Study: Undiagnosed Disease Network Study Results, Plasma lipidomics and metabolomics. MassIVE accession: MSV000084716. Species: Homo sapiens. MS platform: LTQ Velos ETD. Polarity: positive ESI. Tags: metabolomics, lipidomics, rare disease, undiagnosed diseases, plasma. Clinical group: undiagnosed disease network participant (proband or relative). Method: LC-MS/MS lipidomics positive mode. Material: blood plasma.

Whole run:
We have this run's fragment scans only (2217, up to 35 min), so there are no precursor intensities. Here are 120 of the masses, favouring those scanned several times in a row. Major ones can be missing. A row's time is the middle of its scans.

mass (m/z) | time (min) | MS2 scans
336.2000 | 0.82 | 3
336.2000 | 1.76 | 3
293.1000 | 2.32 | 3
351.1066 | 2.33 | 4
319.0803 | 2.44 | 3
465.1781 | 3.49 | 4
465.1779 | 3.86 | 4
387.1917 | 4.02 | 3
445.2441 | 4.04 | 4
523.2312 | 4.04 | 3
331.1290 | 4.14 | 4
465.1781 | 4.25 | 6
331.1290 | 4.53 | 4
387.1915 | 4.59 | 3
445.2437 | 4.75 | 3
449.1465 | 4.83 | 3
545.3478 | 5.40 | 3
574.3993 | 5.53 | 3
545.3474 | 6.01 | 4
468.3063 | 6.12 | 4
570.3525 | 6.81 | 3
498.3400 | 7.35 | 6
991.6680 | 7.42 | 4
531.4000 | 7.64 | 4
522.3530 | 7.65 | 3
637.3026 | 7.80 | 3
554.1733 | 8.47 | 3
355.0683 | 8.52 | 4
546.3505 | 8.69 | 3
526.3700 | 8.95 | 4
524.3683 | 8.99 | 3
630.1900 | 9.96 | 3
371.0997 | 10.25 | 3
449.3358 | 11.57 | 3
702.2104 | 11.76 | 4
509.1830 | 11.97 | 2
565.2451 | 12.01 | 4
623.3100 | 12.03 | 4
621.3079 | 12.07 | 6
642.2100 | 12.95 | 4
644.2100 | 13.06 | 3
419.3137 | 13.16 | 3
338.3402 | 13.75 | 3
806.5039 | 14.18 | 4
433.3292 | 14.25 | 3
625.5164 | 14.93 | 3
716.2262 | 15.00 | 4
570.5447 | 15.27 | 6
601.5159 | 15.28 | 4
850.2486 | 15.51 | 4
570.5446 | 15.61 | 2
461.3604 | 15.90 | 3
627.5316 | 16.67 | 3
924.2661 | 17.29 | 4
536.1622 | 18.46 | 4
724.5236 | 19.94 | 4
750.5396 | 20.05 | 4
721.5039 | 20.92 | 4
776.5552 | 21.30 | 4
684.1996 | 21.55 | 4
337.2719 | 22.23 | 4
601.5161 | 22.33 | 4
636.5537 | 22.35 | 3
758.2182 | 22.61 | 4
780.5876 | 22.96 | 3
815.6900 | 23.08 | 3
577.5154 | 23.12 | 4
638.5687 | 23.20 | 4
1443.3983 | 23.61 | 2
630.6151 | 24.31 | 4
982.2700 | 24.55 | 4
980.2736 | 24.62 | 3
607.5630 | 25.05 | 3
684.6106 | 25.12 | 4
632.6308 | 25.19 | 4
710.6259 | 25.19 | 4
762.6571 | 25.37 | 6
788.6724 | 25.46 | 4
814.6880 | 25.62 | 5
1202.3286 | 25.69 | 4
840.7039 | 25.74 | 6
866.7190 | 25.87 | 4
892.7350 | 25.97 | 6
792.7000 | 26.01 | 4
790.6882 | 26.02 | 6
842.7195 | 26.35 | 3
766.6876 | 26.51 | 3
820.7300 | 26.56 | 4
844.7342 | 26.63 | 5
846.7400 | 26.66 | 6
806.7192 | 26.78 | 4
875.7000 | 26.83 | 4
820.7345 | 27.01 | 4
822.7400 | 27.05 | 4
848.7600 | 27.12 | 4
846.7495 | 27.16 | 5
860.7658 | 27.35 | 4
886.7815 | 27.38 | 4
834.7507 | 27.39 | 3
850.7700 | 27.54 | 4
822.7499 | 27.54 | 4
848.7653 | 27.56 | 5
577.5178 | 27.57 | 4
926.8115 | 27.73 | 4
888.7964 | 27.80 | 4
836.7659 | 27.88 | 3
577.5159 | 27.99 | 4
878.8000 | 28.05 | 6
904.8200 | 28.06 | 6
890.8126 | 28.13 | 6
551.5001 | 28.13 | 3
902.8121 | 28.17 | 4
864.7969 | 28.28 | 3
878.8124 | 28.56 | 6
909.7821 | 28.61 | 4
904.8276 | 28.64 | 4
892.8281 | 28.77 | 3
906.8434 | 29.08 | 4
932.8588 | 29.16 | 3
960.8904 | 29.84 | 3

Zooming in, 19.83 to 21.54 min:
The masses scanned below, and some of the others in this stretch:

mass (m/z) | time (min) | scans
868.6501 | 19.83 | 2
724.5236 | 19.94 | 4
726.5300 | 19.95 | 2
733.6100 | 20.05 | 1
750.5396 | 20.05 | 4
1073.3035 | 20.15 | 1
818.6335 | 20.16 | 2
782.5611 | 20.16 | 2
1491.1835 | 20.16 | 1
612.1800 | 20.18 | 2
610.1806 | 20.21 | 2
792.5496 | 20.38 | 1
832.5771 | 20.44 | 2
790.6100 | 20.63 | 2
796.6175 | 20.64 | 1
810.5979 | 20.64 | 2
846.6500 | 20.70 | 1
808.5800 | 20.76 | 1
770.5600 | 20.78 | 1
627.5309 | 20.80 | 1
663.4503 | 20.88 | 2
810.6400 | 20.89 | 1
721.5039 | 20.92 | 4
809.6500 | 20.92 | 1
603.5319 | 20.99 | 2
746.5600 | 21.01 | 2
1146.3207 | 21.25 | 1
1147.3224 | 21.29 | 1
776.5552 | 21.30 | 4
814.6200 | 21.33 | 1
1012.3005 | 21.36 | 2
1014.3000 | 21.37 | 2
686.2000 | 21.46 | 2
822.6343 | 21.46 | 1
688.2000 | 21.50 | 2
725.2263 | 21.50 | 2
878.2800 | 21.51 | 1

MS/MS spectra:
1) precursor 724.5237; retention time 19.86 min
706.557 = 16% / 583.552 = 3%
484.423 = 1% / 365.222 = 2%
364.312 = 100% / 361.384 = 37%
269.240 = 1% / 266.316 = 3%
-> Probably PE 36:3, C41H76NO8P, as [M+H-H2O]+.

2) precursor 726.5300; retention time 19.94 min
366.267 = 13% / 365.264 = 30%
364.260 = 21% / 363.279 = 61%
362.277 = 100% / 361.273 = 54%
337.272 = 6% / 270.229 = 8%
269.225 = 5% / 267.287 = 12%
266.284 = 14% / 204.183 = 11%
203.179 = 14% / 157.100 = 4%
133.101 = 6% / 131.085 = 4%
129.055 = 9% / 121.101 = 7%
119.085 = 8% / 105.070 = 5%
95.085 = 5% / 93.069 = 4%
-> Tentative composition C41H75NO7P+. The selected precursor is its M+2 isotope peak.

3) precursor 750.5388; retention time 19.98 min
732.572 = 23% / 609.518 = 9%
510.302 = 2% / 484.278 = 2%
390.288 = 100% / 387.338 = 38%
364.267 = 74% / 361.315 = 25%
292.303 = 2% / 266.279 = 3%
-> The ion is C43H77NO7P+. Likely class: Glycerophospholipids. This scan alone may not settle the call.

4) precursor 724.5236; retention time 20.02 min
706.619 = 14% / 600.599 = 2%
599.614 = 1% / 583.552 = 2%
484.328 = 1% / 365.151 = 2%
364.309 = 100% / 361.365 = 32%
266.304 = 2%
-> Tentative composition C41H75NO7P+. This scan alone may not settle the call.

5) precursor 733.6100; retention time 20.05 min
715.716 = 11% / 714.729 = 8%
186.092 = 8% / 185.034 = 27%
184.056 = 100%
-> Tentative composition C41H84N2O6P+. The selected precursor is its M+2 isotope peak.

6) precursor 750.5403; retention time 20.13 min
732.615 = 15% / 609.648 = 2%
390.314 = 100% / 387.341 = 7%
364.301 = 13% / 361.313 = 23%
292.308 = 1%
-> Tentative composition C43H77NO7P+. This scan alone may not settle the call.
Assigned peaks:
  m/z 390.314 C28H40N+

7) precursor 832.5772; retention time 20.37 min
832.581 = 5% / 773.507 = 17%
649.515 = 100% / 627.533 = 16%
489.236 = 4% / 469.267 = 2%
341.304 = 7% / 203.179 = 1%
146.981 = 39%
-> A weak lead: PC 38:4, C46H84NO8P, [M+Na]+.
Assigned peaks:
  m/z 832.581 C46H84NNaO8P+ (precursor)
  m/z 773.507 C43H75NaO8P+ (C3H9N lost)
  m/z 627.533 C41H71O4+
  m/z 489.236 C25H39NaO6P+
  m/z 341.304 C21H41O3+
  m/z 146.981 C2H5NaO4P+

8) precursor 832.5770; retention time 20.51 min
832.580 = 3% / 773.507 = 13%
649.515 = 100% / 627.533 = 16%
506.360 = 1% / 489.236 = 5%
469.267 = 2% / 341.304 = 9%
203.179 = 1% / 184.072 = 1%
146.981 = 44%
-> A weak lead: PC 38:4, C46H84NO8P, [M+Na]+.
Assigned peaks:
  m/z 832.580 C46H84NNaO8P+ (precursor)
  m/z 773.507 C43H75NaO8P+ (C3H9N lost)
  m/z 489.236 C25H39NaO6P+
  m/z 341.304 C21H41O3+
  m/z 146.981 C2H5NaO4P+

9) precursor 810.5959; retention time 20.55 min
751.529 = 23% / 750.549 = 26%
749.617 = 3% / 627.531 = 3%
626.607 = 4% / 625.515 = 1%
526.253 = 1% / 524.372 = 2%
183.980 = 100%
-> A weak lead: PC 38:4, C46H84NO8P, [M+H]+.
Assigned peaks:
  m/z 626.607 C39H80NO4+

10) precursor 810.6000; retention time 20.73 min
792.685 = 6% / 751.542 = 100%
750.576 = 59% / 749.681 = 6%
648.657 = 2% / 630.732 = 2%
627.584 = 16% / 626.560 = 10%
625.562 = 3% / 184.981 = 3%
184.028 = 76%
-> Tentative composition C46H85NO8P+.
Assigned peaks:
  m/z 750.576 C44H81NO6P+ (C2H4O2 lost)
  m/z 627.584 C39H80O3P+
  m/z 626.560 C42H74O3+•
  m/z 184.028 C8H9O3P+•

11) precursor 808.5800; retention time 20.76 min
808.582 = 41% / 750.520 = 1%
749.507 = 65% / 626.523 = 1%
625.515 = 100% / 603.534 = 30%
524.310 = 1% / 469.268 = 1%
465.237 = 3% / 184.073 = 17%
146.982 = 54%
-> The ion is C44H84NNaO8P+. Likely class: Glycerophospholipids.
Assigned peaks:
  m/z 808.582 C44H84NNaO8P+ (precursor)
  m/z 749.507 C41H75NaO8P+ (C3H9N lost)
  m/z 603.534 C39H71O4+
  m/z 146.982 C2H5NaO4P+

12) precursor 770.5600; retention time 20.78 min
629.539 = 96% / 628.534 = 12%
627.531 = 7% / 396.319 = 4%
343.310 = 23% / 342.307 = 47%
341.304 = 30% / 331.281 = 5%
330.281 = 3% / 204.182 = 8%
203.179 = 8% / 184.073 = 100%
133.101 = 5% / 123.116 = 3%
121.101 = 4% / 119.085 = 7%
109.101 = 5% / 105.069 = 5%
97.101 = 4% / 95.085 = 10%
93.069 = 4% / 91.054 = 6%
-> By mass alone: 133.101 C10H13+, 119.085 C9H11+, 109.101 C8H13+, 105.069 C8H9+, 95.085 C7H11+, 91.054 C7H7+.

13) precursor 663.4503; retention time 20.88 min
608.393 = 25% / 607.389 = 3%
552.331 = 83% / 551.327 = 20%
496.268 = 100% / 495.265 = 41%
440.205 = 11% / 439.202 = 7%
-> [M+H]+ of C42H63O4P, probably Tris(2,4-di-tert-butylphenyl)phosphate, CC(C)(C)c1ccc(OP(=O)(Oc2ccc(C(C)(C)C)cc2C(C)(C)C)Oc2ccc(C(C)(C)C)cc2C(C)(C)C)c(C(C)(C)C)c1. Some main peaks are unassigned, so the spectrum may be mixed.

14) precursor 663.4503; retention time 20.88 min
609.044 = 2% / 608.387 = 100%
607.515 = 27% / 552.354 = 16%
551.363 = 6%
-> The ion is C42H64O4P+. This scan alone may not settle the call. Some main peaks are unassigned, so the spectrum may be mixed.

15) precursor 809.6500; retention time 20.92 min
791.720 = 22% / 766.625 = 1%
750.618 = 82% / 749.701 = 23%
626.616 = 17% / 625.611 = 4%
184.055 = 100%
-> Tentative composition C47H90N2O6P+. This scan alone may not settle the call. Some main peaks are unassigned, so the spectrum may be mixed.

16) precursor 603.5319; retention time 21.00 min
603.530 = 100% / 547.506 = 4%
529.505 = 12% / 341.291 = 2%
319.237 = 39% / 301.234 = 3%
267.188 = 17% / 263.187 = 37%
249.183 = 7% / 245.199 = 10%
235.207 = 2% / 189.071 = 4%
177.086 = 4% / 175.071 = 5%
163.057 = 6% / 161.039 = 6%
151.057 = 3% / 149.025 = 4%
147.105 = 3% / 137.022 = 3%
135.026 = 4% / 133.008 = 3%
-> The ion is C39H71O4+. This scan alone may not settle the call. Some main peaks are unassigned, so the spectrum may be mixed.

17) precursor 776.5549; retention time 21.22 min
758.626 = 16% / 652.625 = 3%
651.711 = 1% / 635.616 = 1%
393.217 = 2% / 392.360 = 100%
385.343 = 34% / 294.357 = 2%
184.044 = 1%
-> The ion is C45H79NO7P+. This scan alone may not settle the call.

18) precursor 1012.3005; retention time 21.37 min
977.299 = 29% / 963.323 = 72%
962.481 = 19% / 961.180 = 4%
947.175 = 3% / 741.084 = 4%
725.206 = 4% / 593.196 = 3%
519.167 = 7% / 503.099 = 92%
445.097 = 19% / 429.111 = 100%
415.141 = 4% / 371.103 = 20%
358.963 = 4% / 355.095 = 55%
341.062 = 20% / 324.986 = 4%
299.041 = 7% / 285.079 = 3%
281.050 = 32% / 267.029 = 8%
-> Likely siloxane background ion. This scan alone may not settle the call.

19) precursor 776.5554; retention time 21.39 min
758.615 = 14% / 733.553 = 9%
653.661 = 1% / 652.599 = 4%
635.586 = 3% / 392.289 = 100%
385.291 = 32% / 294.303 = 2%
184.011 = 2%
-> Tentative composition C45H79NO7P+.

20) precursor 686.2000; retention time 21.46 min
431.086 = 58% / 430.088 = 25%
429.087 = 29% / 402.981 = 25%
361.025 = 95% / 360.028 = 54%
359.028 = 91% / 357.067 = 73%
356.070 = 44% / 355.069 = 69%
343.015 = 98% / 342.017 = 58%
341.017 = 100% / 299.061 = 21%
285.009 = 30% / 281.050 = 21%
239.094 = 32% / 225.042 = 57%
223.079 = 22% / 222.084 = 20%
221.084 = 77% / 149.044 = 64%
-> By mass alone: 149.044 C5H9O5+.

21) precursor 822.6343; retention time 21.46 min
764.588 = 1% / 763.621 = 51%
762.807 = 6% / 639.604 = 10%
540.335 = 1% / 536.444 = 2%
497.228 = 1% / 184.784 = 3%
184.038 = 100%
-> Tentative composition C48H89NO7P+. This scan alone may not settle the call.
Assigned peaks:
  m/z 763.621 C46H86NO5P+•
  m/z 639.604 C44H79O2+
  m/z 184.038 C11H6NO2+

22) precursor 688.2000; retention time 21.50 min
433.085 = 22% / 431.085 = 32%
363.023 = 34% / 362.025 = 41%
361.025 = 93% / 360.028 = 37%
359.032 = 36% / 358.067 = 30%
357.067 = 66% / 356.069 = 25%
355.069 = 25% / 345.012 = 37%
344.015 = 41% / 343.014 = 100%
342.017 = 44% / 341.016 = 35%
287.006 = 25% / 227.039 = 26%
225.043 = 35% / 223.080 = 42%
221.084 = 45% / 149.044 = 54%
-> By mass alone: 149.044 C5H9O5+.

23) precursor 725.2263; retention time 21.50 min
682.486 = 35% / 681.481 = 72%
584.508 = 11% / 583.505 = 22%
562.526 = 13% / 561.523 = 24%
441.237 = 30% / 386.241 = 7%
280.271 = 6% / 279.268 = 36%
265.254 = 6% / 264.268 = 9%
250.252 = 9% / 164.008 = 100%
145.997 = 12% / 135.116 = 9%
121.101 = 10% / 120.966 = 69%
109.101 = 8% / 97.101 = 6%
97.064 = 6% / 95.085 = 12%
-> Tentative composition C33H41O18+. This scan alone may not settle the call. Some main peaks are unassigned, so the spectrum may be mixed.

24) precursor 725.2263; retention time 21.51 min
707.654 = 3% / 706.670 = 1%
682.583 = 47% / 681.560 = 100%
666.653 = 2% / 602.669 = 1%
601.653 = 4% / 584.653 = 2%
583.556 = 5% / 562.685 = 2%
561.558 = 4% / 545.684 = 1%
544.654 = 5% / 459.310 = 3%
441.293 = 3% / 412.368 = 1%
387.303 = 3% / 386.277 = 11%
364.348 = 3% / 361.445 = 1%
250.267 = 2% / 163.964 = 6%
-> Tentative composition C33H41O18+. This scan alone may not settle the call. Some main peaks are unassigned, so the spectrum may be mixed.

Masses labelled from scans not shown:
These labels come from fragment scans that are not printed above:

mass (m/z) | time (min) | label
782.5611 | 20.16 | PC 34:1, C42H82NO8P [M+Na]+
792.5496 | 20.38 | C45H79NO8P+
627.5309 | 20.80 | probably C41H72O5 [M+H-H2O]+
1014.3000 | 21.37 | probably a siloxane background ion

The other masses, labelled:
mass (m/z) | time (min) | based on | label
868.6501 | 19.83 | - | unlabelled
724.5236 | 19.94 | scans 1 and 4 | likely PE 36:3, C41H76NO8P [M+H-H2O]+
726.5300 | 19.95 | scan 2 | perhaps an isotope peak of C41H75NO7P+
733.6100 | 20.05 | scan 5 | perhaps an isotope peak of C41H84N2O6P+
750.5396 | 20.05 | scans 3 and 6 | probably C43H77NO7P+
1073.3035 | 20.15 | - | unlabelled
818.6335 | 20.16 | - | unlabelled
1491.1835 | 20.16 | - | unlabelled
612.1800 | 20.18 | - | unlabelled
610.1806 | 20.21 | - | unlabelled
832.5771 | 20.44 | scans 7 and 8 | tentatively PC 38:4, C46H84NO8P [M+Na]+
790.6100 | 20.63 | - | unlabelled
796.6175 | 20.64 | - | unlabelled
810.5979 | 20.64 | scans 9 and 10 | tentatively PC 38:4, C46H84NO8P [M+H]+
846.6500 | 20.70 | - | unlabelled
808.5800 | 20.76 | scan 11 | C44H84NNaO8P+
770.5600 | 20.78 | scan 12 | unlabelled
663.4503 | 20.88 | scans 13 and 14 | likely Tris(2,4-di-tert-butylphenyl)phosphate, C42H63O4P [M+H]+ (the spectrum may be mixed), usually a lab contaminant
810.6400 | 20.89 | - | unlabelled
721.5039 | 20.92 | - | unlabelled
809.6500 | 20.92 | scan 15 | tentatively C47H90N2O6P+ (the spectrum may be mixed)
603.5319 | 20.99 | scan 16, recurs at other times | probably C39H71O4+ (the spectrum may be mixed) (perhaps background, or a peak's tail)
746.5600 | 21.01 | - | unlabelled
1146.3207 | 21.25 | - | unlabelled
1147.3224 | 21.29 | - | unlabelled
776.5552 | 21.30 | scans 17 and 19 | probably C45H79NO7P+
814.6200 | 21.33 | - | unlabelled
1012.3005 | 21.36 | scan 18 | probably a siloxane background ion
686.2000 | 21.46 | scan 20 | unlabelled
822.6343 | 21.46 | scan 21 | tentatively C48H89NO7P+
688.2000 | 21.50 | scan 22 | unlabelled
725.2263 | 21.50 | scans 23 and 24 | tentatively C33H41O18+ (the spectrum may be mixed)
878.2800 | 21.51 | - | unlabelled